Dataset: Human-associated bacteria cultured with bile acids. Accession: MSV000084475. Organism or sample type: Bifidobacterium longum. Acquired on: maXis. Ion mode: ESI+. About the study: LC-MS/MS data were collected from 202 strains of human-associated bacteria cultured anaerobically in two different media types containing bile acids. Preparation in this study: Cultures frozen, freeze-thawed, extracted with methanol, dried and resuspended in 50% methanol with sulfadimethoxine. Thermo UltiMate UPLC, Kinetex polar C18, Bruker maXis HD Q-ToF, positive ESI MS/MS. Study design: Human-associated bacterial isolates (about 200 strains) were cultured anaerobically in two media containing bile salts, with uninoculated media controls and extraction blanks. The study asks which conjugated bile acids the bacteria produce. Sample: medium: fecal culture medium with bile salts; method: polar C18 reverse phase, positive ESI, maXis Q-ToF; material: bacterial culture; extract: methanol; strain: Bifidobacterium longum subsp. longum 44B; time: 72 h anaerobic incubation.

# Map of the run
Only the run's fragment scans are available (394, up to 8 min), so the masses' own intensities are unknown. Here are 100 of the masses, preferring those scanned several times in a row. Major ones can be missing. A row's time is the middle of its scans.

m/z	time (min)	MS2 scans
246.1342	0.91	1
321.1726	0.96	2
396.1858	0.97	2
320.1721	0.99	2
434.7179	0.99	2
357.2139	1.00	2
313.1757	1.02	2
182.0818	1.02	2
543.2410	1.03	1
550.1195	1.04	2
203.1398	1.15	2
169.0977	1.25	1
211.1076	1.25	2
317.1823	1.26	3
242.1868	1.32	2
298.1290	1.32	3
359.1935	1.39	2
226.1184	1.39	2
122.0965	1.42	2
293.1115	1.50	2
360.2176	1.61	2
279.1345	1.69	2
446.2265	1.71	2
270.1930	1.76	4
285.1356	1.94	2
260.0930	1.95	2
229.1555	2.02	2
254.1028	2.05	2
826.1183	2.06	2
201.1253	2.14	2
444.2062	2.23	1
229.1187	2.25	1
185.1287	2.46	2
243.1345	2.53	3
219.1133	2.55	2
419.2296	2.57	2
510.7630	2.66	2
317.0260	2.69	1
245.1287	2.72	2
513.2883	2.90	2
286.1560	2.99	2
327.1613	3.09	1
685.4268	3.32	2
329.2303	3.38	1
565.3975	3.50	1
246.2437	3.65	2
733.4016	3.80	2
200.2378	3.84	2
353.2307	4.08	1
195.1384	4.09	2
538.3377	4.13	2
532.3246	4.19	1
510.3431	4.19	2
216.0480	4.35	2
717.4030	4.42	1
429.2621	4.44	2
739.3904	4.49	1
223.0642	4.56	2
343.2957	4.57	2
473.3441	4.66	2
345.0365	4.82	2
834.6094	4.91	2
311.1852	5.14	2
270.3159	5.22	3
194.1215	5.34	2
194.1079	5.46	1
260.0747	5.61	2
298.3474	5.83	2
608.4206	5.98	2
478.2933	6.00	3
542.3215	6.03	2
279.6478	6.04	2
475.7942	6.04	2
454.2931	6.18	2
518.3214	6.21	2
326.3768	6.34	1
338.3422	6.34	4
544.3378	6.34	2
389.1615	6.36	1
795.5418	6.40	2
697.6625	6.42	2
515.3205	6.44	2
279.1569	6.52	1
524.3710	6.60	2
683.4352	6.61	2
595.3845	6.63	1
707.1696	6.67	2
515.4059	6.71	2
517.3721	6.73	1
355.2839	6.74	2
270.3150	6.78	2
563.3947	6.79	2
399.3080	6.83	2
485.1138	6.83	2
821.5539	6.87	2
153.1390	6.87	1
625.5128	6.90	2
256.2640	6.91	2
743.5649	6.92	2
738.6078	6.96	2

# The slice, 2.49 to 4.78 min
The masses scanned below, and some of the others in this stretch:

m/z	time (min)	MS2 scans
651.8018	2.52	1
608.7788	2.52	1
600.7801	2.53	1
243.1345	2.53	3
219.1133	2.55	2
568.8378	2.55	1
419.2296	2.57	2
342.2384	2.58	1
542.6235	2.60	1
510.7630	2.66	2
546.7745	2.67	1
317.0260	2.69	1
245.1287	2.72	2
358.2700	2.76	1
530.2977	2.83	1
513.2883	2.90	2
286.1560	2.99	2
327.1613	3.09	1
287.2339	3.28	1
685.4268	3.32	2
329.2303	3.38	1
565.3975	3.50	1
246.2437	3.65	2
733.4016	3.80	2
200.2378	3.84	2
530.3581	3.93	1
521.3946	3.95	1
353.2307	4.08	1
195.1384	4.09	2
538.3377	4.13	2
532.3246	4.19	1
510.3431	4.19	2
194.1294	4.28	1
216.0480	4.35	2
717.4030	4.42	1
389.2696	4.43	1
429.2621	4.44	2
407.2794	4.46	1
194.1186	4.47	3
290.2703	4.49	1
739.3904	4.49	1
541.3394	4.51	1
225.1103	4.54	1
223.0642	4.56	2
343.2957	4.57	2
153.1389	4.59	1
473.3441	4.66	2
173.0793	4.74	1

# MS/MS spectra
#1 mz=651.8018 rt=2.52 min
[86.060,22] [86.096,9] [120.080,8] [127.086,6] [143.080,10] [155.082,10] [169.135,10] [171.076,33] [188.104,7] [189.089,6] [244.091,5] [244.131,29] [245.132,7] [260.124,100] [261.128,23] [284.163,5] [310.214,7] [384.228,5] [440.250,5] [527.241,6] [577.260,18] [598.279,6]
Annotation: Low-mass fragments fit 120.080 C8H10N+, 86.096 C5H12N+, 86.060 C4H8NO+.

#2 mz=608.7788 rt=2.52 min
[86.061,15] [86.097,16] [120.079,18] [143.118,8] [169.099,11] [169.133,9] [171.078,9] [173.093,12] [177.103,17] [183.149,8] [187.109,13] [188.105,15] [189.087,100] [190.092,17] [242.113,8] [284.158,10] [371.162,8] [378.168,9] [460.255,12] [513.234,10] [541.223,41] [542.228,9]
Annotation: Low-mass fragments fit 143.118 C7H15N2O+, 86.097 C5H12N+, 86.061 C4H8NO+. Possible markers: 86.097 (leucine or isoleucine immonium).

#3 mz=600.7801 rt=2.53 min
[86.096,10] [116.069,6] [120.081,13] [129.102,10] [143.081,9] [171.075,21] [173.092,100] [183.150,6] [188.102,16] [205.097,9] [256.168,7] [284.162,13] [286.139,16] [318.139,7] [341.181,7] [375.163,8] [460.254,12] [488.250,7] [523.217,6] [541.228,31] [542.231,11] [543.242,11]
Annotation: Low-mass fragments fit 173.092 C7H13N2O3+, 143.081 C6H11N2O2+, 120.081 C8H10N+, 86.096 C5H12N+.

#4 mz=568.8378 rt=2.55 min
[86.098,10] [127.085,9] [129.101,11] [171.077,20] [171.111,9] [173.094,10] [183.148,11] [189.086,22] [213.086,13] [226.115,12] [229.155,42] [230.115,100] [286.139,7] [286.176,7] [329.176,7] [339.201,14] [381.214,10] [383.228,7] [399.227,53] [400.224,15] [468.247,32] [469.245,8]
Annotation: No confident match or formula.

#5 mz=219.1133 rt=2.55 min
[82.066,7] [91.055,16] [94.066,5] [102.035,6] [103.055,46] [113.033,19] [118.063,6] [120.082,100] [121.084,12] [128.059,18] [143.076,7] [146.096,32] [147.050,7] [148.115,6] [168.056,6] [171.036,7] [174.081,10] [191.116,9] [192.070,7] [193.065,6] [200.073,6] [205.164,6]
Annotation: Likely formula C12H14N2O2 ([M+H]+, ion C12H15N2O2+).

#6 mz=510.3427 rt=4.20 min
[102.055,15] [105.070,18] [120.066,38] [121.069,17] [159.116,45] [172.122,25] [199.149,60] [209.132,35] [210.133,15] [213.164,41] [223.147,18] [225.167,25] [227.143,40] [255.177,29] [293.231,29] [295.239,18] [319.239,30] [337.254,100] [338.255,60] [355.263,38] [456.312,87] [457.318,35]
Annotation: Likely formula C28H47NO7 ([M+H]+, ion C28H48NO7+). Estimated probability 0.75. Likely class: Steroids and steroid derivatives.
Peaks:
  m/z 102.055 C4H8NO2+
  m/z 105.070 C8H9+
  m/z 120.066 C4H10NO3+
  m/z 159.116 C12H15+
  m/z 199.149 C15H19+
  m/z 209.132 C16H17+
  m/z 213.164 C16H21+
  m/z 223.147 C17H19+
  m/z 227.143 C16H19O+
  m/z 293.231 C15H33O5+
  m/z 338.255 C16H36NO6+
  m/z 456.312 C28H42NO4+ (3 H2O lost)
Possible structures (probability):
  CC(CCC(=O)NC(CCO)C(=O)O)C1CCC2C3C(O)CC4CC(O)CCC4(C)C3CC(O)C12C as [M+H]+ (in silico): 8%
  CC(CCC(=O)OC1CCOC1=O)C1CCC2C3C(O)CC4CC(O)CCC4(C)C3CC(O)C12C as [M+NH4]+: 8%
  Thr-CA, CC(O)C(NC(=O)CCC(C)C1CCC2C3C(O)CC4CC(O)CCC4(C)C3CC(O)C12C)C(=O)O as [M+H]+: 7%
  other: 77%

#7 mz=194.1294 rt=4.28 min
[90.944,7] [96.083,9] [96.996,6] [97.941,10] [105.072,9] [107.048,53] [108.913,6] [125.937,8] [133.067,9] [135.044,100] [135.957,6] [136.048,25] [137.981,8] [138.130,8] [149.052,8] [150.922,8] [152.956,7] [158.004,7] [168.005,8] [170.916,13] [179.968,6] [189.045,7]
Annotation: Ion formula probably C10H16N3O+. This spectrum alone may not be enough to confirm it.

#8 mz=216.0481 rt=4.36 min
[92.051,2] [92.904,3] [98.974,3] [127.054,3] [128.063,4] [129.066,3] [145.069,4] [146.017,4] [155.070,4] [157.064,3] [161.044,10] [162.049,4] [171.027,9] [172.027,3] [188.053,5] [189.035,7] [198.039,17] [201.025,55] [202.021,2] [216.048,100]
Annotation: Likely formula C12H9NOS ([M+H]+, ion C12H10NOS+). A better scan would help confirm this. Estimated probability 0.77.
Peaks:
  m/z 127.054 C10H7+ (C2H3NOS lost)
  m/z 157.064 C11H9O+ (CHNS lost)
  m/z 188.053 C11H10NS+ (CO lost)
  m/z 201.025 C11H7NOS+•
  m/z 216.048 precursor

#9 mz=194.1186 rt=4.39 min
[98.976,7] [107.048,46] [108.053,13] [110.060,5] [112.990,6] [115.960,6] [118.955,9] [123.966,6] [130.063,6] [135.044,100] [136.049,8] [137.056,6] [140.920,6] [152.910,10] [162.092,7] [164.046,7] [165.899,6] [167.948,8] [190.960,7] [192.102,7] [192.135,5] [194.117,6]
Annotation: Composition C11H16NO2+; not identified further. A better scan would help confirm this. Estimated probability 0.97.
Peaks:
  m/z 110.060 C6H8NO+ (C5H8O lost)
  m/z 135.044 C8H7O2+ (C3H9N lost)
  m/z 162.092 C10H12NO+ (CH4O lost)
  m/z 194.117 precursor

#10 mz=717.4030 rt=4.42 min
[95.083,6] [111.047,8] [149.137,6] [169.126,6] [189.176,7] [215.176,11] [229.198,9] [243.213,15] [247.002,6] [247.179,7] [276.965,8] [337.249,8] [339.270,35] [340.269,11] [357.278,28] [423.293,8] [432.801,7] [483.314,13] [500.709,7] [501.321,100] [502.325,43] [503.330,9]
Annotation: Ion formula probably C36H61O14+.

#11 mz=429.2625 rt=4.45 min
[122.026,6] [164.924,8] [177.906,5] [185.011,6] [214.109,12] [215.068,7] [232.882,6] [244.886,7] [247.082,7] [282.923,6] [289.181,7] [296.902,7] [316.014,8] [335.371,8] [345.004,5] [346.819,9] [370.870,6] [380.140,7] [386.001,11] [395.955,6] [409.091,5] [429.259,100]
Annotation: Ion formula probably C24H38NaO5+. A better scan would help confirm this.

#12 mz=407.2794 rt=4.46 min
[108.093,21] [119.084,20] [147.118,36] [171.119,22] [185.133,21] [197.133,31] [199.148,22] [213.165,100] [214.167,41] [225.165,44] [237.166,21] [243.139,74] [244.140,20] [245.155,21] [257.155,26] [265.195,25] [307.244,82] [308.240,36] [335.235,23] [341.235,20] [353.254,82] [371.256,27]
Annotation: Composition C24H39O5+; not identified further. A better scan would help confirm this. Much of the strong signal is not assigned to this ion.

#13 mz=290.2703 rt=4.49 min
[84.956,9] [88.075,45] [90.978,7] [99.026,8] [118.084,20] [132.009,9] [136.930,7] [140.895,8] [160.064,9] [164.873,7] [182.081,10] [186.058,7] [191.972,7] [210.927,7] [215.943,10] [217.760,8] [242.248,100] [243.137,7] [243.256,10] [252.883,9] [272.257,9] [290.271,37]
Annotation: Composition C16H36NO3+; not identified further. A better scan would help confirm this. Estimated probability 0.95.
Peaks:
  m/z 88.075 C4H10NO+
  m/z 242.248 C15H32NO+ (CH4O2 lost)
  m/z 290.271 precursor

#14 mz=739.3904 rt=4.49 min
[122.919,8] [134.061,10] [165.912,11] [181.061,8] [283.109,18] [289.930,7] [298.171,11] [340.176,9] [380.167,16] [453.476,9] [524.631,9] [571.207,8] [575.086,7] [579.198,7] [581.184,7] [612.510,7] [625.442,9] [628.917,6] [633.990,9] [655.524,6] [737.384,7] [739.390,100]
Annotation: Ion formula probably C36H60NaO14+. This ion alone may not settle the call.

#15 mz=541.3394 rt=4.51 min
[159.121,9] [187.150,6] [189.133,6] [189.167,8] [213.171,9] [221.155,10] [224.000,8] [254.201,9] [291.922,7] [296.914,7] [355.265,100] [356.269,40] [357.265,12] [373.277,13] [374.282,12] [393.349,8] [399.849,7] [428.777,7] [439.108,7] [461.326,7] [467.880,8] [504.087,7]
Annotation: Ion formula probably C29H49O9+. A better scan would help confirm this. Much of the strong signal is not assigned to this ion.

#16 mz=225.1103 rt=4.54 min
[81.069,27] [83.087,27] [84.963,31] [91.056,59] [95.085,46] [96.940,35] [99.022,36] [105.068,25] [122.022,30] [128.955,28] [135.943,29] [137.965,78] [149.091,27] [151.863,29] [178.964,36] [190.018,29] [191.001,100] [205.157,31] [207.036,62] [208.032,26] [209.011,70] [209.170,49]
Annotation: Low-mass fragments fit 95.085 C7H11+, 81.069 C6H9+.

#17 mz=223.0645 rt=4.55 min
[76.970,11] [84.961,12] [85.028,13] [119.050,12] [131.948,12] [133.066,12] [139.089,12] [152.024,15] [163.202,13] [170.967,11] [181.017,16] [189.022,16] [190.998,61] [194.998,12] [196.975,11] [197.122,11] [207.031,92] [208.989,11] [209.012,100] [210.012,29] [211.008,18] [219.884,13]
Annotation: Ion formula probably C9H19S3+. A better scan would help confirm this. Much of the strong signal is not assigned to this ion.

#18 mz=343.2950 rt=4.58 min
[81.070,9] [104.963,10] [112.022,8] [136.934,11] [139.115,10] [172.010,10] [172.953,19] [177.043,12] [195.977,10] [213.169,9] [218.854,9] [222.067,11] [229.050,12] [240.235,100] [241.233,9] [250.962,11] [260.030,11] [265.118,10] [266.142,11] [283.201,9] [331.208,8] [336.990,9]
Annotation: Ion formula probably C19H39N2O3+. Much of the strong signal is not assigned to this ion.

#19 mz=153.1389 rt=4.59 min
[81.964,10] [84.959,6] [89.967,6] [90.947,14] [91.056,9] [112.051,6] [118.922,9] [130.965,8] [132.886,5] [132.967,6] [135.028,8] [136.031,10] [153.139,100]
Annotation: Ion formula probably C9H17N2+. A better scan would help confirm this.

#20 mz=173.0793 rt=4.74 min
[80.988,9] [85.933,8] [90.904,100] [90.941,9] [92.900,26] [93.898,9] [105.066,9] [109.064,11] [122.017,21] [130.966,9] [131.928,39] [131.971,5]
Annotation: Reads as inorganic or metal-containing ion. Estimated probability 0.80.

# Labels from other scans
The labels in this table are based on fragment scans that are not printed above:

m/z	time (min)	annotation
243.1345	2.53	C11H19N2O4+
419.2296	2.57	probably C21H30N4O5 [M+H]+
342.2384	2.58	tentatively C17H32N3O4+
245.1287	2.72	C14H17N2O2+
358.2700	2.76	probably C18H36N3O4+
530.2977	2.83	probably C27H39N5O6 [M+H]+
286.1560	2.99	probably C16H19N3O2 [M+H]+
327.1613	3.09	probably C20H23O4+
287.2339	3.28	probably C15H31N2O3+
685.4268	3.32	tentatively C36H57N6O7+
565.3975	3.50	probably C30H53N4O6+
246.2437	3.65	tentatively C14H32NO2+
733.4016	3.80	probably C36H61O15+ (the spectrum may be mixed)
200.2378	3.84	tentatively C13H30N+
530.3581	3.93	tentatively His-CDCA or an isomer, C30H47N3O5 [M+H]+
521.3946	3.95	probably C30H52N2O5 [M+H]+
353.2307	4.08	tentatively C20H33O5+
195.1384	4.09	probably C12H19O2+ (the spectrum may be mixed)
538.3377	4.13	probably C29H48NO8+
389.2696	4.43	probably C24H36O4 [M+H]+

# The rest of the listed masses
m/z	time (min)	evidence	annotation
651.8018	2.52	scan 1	unassigned
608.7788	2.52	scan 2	unassigned
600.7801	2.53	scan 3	unassigned
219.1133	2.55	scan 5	probably C12H14N2O2 [M+H]+
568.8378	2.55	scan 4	unassigned
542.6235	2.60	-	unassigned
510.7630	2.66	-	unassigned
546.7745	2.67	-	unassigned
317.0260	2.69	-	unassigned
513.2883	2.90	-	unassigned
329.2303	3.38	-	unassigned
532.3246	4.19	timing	probably [M+Na]+ of the molecule that gives 510.3431 (C28H47NO7)
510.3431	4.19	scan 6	probably C28H47NO7 [M+H]+
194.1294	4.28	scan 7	tentatively C10H16N3O+
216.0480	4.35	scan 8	probably C12H9NOS [M+H]+
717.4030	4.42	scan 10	tentatively C36H61O14+
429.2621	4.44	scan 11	tentatively C24H38NaO5+
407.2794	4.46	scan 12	probably C24H39O5+ (the spectrum may be mixed)
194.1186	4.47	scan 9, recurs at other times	probably C11H16NO2+ (perhaps background, or a peak's tail)
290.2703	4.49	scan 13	probably C16H36NO3+
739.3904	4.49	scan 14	tentatively C36H60NaO14+
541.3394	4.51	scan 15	tentatively C29H49O9+ (the spectrum may be mixed)
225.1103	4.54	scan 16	unassigned
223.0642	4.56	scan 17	tentatively C9H19S3+ (the spectrum may be mixed)
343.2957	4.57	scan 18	tentatively C19H39N2O3+ (the spectrum may be mixed)
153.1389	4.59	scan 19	tentatively C9H17N2+
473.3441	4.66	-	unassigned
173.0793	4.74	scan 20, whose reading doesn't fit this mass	unassigned

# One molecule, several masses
- At 4.19 min, 2 masses probably come from one molecule, C28H47NO7: 510.3431 [M+H]+ and 532.3246 [M+Na]+.